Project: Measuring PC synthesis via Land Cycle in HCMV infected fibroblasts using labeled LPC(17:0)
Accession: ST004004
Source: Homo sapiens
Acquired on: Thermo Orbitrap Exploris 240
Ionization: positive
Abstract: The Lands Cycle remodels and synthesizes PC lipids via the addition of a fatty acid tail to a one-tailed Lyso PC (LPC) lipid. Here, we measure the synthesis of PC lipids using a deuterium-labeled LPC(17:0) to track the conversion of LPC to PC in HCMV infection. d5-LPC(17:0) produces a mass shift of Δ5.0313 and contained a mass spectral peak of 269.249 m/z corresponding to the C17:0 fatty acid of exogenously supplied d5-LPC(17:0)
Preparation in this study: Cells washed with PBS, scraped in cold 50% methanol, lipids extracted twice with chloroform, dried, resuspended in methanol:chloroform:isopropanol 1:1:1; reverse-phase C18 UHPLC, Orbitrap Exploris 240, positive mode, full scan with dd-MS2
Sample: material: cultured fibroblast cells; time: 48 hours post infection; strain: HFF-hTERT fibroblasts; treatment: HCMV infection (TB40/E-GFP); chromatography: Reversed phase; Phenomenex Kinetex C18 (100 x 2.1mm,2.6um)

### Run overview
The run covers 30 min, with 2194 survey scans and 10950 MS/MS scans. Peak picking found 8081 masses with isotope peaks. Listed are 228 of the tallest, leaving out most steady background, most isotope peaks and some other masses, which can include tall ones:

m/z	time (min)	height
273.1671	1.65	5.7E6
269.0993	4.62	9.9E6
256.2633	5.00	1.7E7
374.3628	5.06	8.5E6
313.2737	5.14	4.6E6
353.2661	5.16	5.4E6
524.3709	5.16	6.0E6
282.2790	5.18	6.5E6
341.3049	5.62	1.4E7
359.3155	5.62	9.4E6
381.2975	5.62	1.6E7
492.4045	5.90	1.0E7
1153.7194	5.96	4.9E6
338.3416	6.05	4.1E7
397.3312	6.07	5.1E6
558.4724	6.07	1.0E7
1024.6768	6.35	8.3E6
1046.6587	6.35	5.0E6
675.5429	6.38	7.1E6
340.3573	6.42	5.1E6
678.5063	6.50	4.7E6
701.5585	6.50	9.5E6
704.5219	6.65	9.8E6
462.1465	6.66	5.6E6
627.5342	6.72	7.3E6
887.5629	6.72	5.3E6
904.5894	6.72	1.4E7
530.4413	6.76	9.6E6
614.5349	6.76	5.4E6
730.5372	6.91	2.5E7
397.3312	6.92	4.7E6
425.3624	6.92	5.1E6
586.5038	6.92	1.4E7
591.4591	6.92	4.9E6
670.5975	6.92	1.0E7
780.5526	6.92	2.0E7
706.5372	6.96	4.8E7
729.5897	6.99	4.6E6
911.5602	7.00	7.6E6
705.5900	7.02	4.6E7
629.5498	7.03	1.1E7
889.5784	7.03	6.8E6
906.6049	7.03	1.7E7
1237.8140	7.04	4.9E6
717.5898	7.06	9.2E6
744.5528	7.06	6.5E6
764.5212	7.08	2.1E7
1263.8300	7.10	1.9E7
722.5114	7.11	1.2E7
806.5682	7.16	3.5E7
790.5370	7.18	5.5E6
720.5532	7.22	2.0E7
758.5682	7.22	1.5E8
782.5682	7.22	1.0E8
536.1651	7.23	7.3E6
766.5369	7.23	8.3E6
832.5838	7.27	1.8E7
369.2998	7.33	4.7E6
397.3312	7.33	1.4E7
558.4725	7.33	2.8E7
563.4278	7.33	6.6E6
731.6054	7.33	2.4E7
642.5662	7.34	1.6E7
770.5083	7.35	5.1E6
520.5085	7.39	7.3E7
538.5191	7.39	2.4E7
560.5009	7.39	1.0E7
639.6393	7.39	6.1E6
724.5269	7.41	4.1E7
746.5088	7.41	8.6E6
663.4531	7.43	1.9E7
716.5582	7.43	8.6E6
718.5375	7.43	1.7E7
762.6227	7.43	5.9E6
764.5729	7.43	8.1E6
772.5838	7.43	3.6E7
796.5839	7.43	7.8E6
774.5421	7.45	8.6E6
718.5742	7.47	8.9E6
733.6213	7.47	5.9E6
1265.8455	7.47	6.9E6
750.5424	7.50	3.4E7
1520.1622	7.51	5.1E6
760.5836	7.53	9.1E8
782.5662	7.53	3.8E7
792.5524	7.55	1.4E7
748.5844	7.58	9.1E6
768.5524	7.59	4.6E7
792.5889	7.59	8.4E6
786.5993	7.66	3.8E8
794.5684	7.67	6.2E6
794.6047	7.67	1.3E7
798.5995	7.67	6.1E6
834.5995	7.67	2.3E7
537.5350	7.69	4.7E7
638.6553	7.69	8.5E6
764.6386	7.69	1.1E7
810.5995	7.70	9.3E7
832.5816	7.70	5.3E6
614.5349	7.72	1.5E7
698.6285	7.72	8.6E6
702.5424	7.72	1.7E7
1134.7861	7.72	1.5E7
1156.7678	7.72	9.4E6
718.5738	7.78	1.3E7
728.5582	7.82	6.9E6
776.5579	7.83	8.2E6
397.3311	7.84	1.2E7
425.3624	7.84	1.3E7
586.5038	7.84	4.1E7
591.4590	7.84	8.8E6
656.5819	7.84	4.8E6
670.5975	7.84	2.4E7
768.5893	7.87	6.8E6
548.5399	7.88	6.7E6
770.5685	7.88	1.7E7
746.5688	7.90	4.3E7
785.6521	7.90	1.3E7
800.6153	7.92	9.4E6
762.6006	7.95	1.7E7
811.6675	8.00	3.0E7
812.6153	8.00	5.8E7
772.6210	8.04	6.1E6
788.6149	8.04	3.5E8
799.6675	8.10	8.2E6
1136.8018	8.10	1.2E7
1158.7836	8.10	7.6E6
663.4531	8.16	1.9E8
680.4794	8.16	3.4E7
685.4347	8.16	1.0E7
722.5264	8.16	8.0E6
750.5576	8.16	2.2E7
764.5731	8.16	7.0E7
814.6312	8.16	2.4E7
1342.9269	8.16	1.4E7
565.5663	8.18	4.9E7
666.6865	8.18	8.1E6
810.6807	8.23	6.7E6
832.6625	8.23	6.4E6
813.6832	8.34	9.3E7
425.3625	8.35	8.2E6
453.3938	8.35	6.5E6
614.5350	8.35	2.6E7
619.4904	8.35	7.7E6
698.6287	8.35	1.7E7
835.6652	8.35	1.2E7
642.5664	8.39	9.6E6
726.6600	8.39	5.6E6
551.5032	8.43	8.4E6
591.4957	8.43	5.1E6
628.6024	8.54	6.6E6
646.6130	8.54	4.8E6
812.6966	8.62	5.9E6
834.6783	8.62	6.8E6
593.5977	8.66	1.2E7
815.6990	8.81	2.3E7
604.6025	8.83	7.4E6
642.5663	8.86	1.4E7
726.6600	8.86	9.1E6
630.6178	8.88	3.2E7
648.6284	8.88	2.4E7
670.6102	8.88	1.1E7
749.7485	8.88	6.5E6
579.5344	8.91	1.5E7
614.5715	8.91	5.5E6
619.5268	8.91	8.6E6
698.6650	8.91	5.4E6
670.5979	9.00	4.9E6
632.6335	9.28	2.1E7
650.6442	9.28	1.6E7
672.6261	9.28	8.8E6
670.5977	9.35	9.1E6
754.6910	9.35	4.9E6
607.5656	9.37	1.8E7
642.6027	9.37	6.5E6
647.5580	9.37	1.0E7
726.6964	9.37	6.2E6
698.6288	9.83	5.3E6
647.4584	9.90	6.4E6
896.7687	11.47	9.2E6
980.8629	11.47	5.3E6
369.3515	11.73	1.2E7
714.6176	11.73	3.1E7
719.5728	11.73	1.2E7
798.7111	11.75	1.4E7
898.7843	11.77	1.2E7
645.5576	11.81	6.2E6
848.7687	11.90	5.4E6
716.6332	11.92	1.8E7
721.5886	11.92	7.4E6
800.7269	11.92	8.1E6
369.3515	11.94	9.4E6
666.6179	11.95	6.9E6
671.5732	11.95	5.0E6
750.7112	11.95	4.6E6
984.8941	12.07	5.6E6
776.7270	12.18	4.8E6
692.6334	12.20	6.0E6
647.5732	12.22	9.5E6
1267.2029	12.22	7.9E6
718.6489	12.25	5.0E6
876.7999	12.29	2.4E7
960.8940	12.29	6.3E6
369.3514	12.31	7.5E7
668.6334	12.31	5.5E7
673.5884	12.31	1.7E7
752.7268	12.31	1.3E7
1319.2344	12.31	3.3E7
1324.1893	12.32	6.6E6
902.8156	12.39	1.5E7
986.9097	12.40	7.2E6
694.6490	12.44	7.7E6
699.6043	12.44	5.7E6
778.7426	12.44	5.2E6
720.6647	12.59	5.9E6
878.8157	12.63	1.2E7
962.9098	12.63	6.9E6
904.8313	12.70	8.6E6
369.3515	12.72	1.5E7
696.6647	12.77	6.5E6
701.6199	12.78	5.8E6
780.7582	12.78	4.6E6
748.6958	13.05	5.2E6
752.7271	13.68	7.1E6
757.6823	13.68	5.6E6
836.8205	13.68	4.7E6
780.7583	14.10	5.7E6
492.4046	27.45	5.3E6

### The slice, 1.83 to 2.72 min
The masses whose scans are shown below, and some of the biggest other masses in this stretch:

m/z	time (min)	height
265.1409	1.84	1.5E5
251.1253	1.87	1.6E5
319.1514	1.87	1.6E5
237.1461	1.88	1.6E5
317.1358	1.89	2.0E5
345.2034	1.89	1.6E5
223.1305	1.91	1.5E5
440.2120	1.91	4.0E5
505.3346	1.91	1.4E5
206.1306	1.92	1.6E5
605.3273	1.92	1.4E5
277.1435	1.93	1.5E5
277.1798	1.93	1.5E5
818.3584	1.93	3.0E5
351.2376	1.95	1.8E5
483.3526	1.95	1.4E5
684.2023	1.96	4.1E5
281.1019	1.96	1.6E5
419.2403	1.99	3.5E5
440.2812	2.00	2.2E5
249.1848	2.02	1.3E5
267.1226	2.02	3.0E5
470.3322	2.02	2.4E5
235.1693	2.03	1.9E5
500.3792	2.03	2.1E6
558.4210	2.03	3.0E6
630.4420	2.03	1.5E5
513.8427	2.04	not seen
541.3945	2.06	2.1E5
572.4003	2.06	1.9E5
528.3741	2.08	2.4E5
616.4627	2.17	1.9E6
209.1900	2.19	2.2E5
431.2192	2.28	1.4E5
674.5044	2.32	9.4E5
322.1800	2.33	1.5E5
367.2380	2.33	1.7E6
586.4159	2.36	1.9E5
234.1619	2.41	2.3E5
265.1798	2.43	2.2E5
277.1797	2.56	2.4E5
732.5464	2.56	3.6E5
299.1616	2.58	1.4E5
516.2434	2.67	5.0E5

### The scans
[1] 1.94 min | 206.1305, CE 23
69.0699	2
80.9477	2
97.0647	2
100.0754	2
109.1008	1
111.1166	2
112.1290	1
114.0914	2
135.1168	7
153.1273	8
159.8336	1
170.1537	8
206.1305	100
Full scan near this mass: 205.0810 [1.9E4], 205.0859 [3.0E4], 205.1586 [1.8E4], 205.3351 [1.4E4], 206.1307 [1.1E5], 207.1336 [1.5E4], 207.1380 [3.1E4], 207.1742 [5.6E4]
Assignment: Precursor loses HCl to 170.1537. No formula scored well. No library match.

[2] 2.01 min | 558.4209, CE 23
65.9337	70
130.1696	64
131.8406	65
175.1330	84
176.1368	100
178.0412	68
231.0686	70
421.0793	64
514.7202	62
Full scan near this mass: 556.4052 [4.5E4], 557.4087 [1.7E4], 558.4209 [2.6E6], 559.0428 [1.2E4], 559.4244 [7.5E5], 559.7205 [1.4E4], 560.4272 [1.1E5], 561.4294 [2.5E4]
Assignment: Composition C27H60NO10+; not identified further. A better scan would help confirm this. Some main peaks are unassigned, so the spectrum may be mixed.

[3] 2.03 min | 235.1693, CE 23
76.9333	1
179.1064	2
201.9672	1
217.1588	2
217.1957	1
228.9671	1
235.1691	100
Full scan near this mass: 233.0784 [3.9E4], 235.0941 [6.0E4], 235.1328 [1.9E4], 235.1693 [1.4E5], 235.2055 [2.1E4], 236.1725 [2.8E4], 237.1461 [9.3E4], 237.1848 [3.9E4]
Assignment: Tentative composition C15H23O2+.

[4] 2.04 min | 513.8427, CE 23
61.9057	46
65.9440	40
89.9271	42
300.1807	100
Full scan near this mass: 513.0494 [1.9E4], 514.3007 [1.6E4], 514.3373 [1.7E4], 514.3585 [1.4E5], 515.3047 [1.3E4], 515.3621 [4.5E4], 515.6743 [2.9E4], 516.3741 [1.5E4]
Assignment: Reads as inorganic or metal-containing ion.

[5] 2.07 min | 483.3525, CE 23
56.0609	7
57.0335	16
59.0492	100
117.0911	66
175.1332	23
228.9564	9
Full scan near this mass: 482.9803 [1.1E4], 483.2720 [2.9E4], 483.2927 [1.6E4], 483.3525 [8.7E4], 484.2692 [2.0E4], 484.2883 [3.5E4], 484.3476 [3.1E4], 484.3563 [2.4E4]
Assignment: Likely PPG (8), CC(O)COC(C)COC(C)COC(C)COC(C)COC(C)COC(C)COC(C)CO (C24H50O9, [M+H]+). Likely class: Organooxygen compounds.
Assigned peaks: 57.0335 C3H5O+; 59.0492 C3H7O+; 117.0911 C6H13O2+; 175.1332 C9H19O3+
Chance of each structure for C24H50O9 [M+H]+: 0.86 PPG (8), CC(O)COC(C)COC(C)COC(C)COC(C)COC(C)COC(C)COC(C)CO; 0.14 none of these

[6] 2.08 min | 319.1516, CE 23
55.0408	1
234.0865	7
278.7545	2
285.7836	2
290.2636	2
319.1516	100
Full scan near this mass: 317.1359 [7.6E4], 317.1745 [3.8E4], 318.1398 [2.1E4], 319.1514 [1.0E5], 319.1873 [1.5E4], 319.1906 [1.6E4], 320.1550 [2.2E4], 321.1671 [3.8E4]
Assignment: Tentative composition C16H24NaO5+. This ion alone may not settle the call.
Assigned peaks: 234.0865 C11H15NaO4+•; 319.1516 precursor

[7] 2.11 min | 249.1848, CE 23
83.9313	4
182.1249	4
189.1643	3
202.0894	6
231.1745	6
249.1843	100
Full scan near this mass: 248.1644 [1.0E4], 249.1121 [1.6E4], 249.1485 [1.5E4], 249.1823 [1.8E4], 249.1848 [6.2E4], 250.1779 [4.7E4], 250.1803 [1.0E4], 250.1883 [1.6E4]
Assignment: Tentative composition C16H25O2+.

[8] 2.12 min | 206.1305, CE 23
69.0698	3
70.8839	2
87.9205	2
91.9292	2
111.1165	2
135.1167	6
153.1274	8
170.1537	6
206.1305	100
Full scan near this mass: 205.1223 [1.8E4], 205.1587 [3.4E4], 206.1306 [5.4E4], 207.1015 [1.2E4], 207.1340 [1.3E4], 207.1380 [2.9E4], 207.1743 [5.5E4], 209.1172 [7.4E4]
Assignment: Tentative composition C10H21ClNO+. A better scan would help confirm this.

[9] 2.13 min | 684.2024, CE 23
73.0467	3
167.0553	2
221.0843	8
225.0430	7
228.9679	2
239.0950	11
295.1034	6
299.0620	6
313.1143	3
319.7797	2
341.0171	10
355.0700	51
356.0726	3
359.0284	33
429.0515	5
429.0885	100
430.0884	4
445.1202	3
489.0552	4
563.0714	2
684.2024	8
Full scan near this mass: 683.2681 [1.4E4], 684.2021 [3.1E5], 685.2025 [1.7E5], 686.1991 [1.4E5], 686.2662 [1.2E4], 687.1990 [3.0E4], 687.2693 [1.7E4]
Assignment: Reads as siloxane background ion.

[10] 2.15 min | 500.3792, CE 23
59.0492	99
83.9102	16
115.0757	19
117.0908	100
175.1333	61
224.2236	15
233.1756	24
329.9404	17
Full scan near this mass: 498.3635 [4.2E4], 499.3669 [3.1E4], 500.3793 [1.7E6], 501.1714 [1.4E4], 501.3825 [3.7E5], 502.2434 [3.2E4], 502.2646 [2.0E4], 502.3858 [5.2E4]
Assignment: Appears at about the same time as scan 5, and the two masses fit one molecule, C24H50O9, as [M+H]+ there and [M+NH4]+ here. Likely PPG (8), CC(O)COC(C)COC(C)COC(C)COC(C)COC(C)COC(C)COC(C)CO (C24H50O9, [M+NH4]+). Likely class: Organooxygen compounds.
Assigned peaks: 59.0492 C3H7O+; 115.0757 C6H11O2+; 117.0908 C6H13O2+; 175.1333 C9H19O3+; 233.1756 C12H25O4+
Chance of each structure for C24H50O9 [M+NH4]+: 0.70 PPG (8), CC(O)COC(C)COC(C)COC(C)COC(C)COC(C)COC(C)COC(C)CO; 0.06 CC(O)COC(C)COC(C)COC(C)COCC(C)OCC(C)OCC(C)OCC(C)O; 0.24 none of these

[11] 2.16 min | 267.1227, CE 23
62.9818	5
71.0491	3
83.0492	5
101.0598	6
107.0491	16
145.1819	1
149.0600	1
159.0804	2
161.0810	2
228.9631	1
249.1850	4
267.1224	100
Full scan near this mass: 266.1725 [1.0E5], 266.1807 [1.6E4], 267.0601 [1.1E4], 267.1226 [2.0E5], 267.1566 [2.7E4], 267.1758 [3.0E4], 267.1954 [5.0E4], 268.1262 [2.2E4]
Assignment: Likely formula C14H18O5 ([M+H]+, ion C14H19O5+).
Assigned peaks: 71.0491 C4H7O+; 83.0492 C5H7O+; 101.0598 C5H9O2+; 107.0491 C7H7O+; 149.0600 C9H9O2+; 159.0804 C11H11O+; 161.0810 C7H13O4+; 267.1224 precursor
Chance of each structure for C14H18O5 [M+H]+: 0.09 COC1CC(O)C2OC(c3ccccc3)OCC2O1; 0.08 Methyl 4,6-O-benzylidene-3-deoxy-a-glucopyranoside, COC1OC2COC(c3ccccc3)OC2CC1O; 0.05 CC1OC2COC(c3ccccc3)OC2C(O)C1O; 0.04 O=C(CCc1ccc(O)cc1)OCC1(CO)COC1 (in silico); 0.03 [5-(hydroxymethyl)-2-phenyl-1,3-dioxan-5-yl]methyl acetate, CC(=O)OCC1(CO)COC(c2ccccc2)OC1 (in silico); 0.71 none of these

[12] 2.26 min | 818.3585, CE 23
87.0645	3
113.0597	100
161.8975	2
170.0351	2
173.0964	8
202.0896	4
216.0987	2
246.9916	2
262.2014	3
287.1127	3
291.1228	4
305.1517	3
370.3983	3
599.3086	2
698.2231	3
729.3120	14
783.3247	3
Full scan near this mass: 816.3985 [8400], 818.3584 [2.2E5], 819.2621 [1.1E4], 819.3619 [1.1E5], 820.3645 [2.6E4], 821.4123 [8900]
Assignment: Tentative composition C41H56NO16+.
Assigned peaks: 113.0597 C6H9O2+; 173.0964 C12H13O+; 291.1228 C16H19O5+; 729.3120 C38H49O14+ (loss of C3H7NO2)

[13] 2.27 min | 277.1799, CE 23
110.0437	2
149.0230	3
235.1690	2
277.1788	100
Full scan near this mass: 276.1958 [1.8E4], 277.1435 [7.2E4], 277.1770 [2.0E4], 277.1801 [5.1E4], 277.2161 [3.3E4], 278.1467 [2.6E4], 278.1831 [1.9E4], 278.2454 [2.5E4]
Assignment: Tentative composition C17H25O3+. The spectrum may be mixed.
Assigned peaks: 149.0230 C8H5O3+; 235.1690 C15H23O2+ (loss of C2H2O); 277.1788 precursor

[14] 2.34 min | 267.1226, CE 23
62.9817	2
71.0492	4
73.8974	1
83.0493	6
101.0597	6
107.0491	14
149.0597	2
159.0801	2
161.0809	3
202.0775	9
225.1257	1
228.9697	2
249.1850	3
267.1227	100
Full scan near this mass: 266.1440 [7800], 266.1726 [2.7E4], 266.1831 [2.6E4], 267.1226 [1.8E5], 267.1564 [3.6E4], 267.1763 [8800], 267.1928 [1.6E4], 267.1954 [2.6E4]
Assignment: Likely formula C14H18O5 ([M+H]+, ion C14H19O5+).
Assigned peaks: 71.0492 C4H7O+; 83.0493 C5H7O+; 101.0597 C5H9O2+; 107.0491 C7H7O+; 149.0597 C9H9O2+; 159.0801 C11H11O+; 161.0809 C7H13O4+; 267.1227 precursor
Chance of each structure for C14H18O5 [M+H]+: 0.09 COC1CC(O)C2OC(c3ccccc3)OCC2O1; 0.08 Methyl 4,6-O-benzylidene-3-deoxy-a-glucopyranoside, COC1OC2COC(c3ccccc3)OC2CC1O; 0.05 CC1OC2COC(c3ccccc3)OC2C(O)C1O; 0.04 O=C(CCc1ccc(O)cc1)OCC1(CO)COC1 (in silico); 0.03 [5-(hydroxymethyl)-2-phenyl-1,3-dioxan-5-yl]methyl acetate, CC(=O)OCC1(CO)COC(c2ccccc2)OC1 (in silico); 0.71 none of these

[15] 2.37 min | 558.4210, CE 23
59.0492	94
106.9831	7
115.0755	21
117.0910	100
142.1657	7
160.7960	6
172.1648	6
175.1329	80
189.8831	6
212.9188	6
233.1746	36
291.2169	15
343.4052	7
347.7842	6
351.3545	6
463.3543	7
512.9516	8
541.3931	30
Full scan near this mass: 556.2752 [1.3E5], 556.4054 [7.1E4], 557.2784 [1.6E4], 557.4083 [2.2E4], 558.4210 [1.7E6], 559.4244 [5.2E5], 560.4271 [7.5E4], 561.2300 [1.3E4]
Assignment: Likely PPG (9), CC(O)COC(C)COC(C)COC(C)COC(C)COC(C)COC(C)COC(C)COC(C)CO (C27H56O10, [M+NH4]+). Likely class: Organooxygen compounds.
Assigned peaks: 59.0492 C3H7O+; 115.0755 C6H11O2+; 117.0910 C6H13O2+; 175.1329 C9H19O3+; 233.1746 C12H25O4+; 291.2169 C15H31O5+; 541.3931 C27H57O10+ (loss of NH3)
Chance of each structure for C27H56O10 [M+NH4]+: 0.86 PPG (9), CC(O)COC(C)COC(C)COC(C)COC(C)COC(C)COC(C)COC(C)COC(C)CO; 0.14 none of these

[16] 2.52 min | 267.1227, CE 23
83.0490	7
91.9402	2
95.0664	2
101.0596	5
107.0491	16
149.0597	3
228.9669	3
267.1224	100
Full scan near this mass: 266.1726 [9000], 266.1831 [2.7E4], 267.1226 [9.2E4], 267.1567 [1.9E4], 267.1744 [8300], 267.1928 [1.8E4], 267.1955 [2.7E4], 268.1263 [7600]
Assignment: Composition C14H19O5+; not identified further.
Assigned peaks: 83.0490 C5H7O+; 101.0596 C5H9O2+; 107.0491 C7H7O+; 149.0597 C9H9O2+; 267.1224 precursor

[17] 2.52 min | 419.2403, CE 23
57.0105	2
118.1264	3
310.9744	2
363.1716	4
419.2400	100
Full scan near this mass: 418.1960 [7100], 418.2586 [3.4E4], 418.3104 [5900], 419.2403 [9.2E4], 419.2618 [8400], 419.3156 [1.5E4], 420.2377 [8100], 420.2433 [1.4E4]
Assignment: Tentative composition C22H36NaO6+. This ion alone may not settle the call.

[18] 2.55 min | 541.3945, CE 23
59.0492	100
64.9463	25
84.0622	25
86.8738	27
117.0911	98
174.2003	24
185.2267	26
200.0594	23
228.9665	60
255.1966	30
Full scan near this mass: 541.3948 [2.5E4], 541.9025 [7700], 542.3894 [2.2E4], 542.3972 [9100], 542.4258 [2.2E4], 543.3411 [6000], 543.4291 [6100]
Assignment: Comes out with scan 15, and together they fit one molecule, C27H56O10, as [M+NH4]+ there and [M+H]+ here. Best structure, with high confidence: PPG (9), CC(O)COC(C)COC(C)COC(C)COC(C)COC(C)COC(C)COC(C)COC(C)CO (C27H56O10, [M+H]+).
Assigned peaks: 59.0492 C3H7O+; 117.0911 C6H13O2+; 185.2267 C13H29+
Chance of each structure for C27H56O10 [M+H]+: 0.93 PPG (9), CC(O)COC(C)COC(C)COC(C)COC(C)COC(C)COC(C)COC(C)COC(C)CO; 0.07 none of these

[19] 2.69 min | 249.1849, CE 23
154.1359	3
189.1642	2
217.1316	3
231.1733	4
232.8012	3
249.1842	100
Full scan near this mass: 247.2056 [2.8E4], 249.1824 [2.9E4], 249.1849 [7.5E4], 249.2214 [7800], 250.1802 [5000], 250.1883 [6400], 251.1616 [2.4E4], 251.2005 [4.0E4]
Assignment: Composition C16H25O2+; not identified further.
Assigned peaks: 189.1642 C14H21+ (loss of C2H4O2); 231.1733 C16H23O+ (loss of H2O); 249.1842 precursor
Chance of each structure: 0.14 2,4,6-tri(propan-2-yl)benzoic acid, CC(C)c1cc(C(C)C)c(C(=O)O)c(C(C)C)c1 as [M+H]+; 0.07 5-(3,5-dimethyl-1-adamantyl)oxolan-2-one, CC12CC3CC(C)(C1)CC(C1CCC(=O)O1)(C3)C2 as [M+H]+; 0.05 CC1(C)CCCC2(C)C1CC(O)C1(C)OC(=O)CC21 as [M+H-H2O]+; 0.74 none of these

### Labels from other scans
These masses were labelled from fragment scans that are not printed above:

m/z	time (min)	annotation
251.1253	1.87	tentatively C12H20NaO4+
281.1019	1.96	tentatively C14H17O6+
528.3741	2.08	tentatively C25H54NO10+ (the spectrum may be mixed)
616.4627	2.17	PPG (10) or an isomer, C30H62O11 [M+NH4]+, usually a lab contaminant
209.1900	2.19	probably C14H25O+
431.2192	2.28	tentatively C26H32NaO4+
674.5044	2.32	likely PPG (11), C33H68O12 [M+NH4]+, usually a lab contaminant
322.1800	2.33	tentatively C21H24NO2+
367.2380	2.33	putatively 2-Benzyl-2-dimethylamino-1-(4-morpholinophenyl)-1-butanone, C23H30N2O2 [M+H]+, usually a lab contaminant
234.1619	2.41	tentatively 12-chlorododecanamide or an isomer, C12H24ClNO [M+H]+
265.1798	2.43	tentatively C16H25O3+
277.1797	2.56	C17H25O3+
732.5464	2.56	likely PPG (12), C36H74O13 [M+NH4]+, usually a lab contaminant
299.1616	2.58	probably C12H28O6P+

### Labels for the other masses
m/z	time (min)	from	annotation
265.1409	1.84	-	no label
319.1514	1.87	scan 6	tentatively C16H24NaO5+
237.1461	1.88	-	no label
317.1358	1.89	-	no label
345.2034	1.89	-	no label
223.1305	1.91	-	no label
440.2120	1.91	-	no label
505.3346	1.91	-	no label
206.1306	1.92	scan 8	tentatively C10H21ClNO+
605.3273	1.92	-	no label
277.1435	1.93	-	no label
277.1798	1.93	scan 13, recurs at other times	tentatively C17H25O3+ (the spectrum may be mixed) (perhaps background, or a peak's tail)
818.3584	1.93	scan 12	tentatively C41H56NO16+
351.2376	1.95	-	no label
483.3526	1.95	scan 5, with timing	probably [M+H]+ of the molecule that gives 500.3792 (likely PPG (8)), usually a lab contaminant
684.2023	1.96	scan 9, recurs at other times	probably a siloxane background ion (perhaps background, or a peak's tail)
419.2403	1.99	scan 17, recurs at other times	tentatively C22H36NaO6+ (perhaps background, or a peak's tail)
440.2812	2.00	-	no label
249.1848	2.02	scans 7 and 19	tentatively C16H25O2+
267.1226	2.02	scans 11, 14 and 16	probably C14H18O5 [M+H]+
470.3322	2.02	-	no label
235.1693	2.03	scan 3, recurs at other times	tentatively C15H23O2+ (perhaps background, or a peak's tail)
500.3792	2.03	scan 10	likely PPG (8), C24H50O9 [M+NH4]+, usually a lab contaminant
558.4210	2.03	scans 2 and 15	likely PPG (9), C27H56O10 [M+NH4]+, usually a lab contaminant
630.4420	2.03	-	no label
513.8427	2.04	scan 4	probably an inorganic or metal-containing ion (not in the survey scan, so doubtful)
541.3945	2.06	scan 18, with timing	probably [M+H]+ of the molecule that gives 558.4210 (likely PPG (9)), usually a lab contaminant
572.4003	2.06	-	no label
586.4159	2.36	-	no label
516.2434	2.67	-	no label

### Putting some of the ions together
- At 2.03 min, 2 masses probably come from one molecule, likely PPG (9) (C27H56O10), usually a lab contaminant: 558.4210 [M+NH4]+ and 541.3945 [M+H]+.
- At 2.03 min, 2 masses probably come from one molecule, likely PPG (8) (C24H50O9), usually a lab contaminant: 500.3792 [M+NH4]+ and 483.3526 [M+H]+.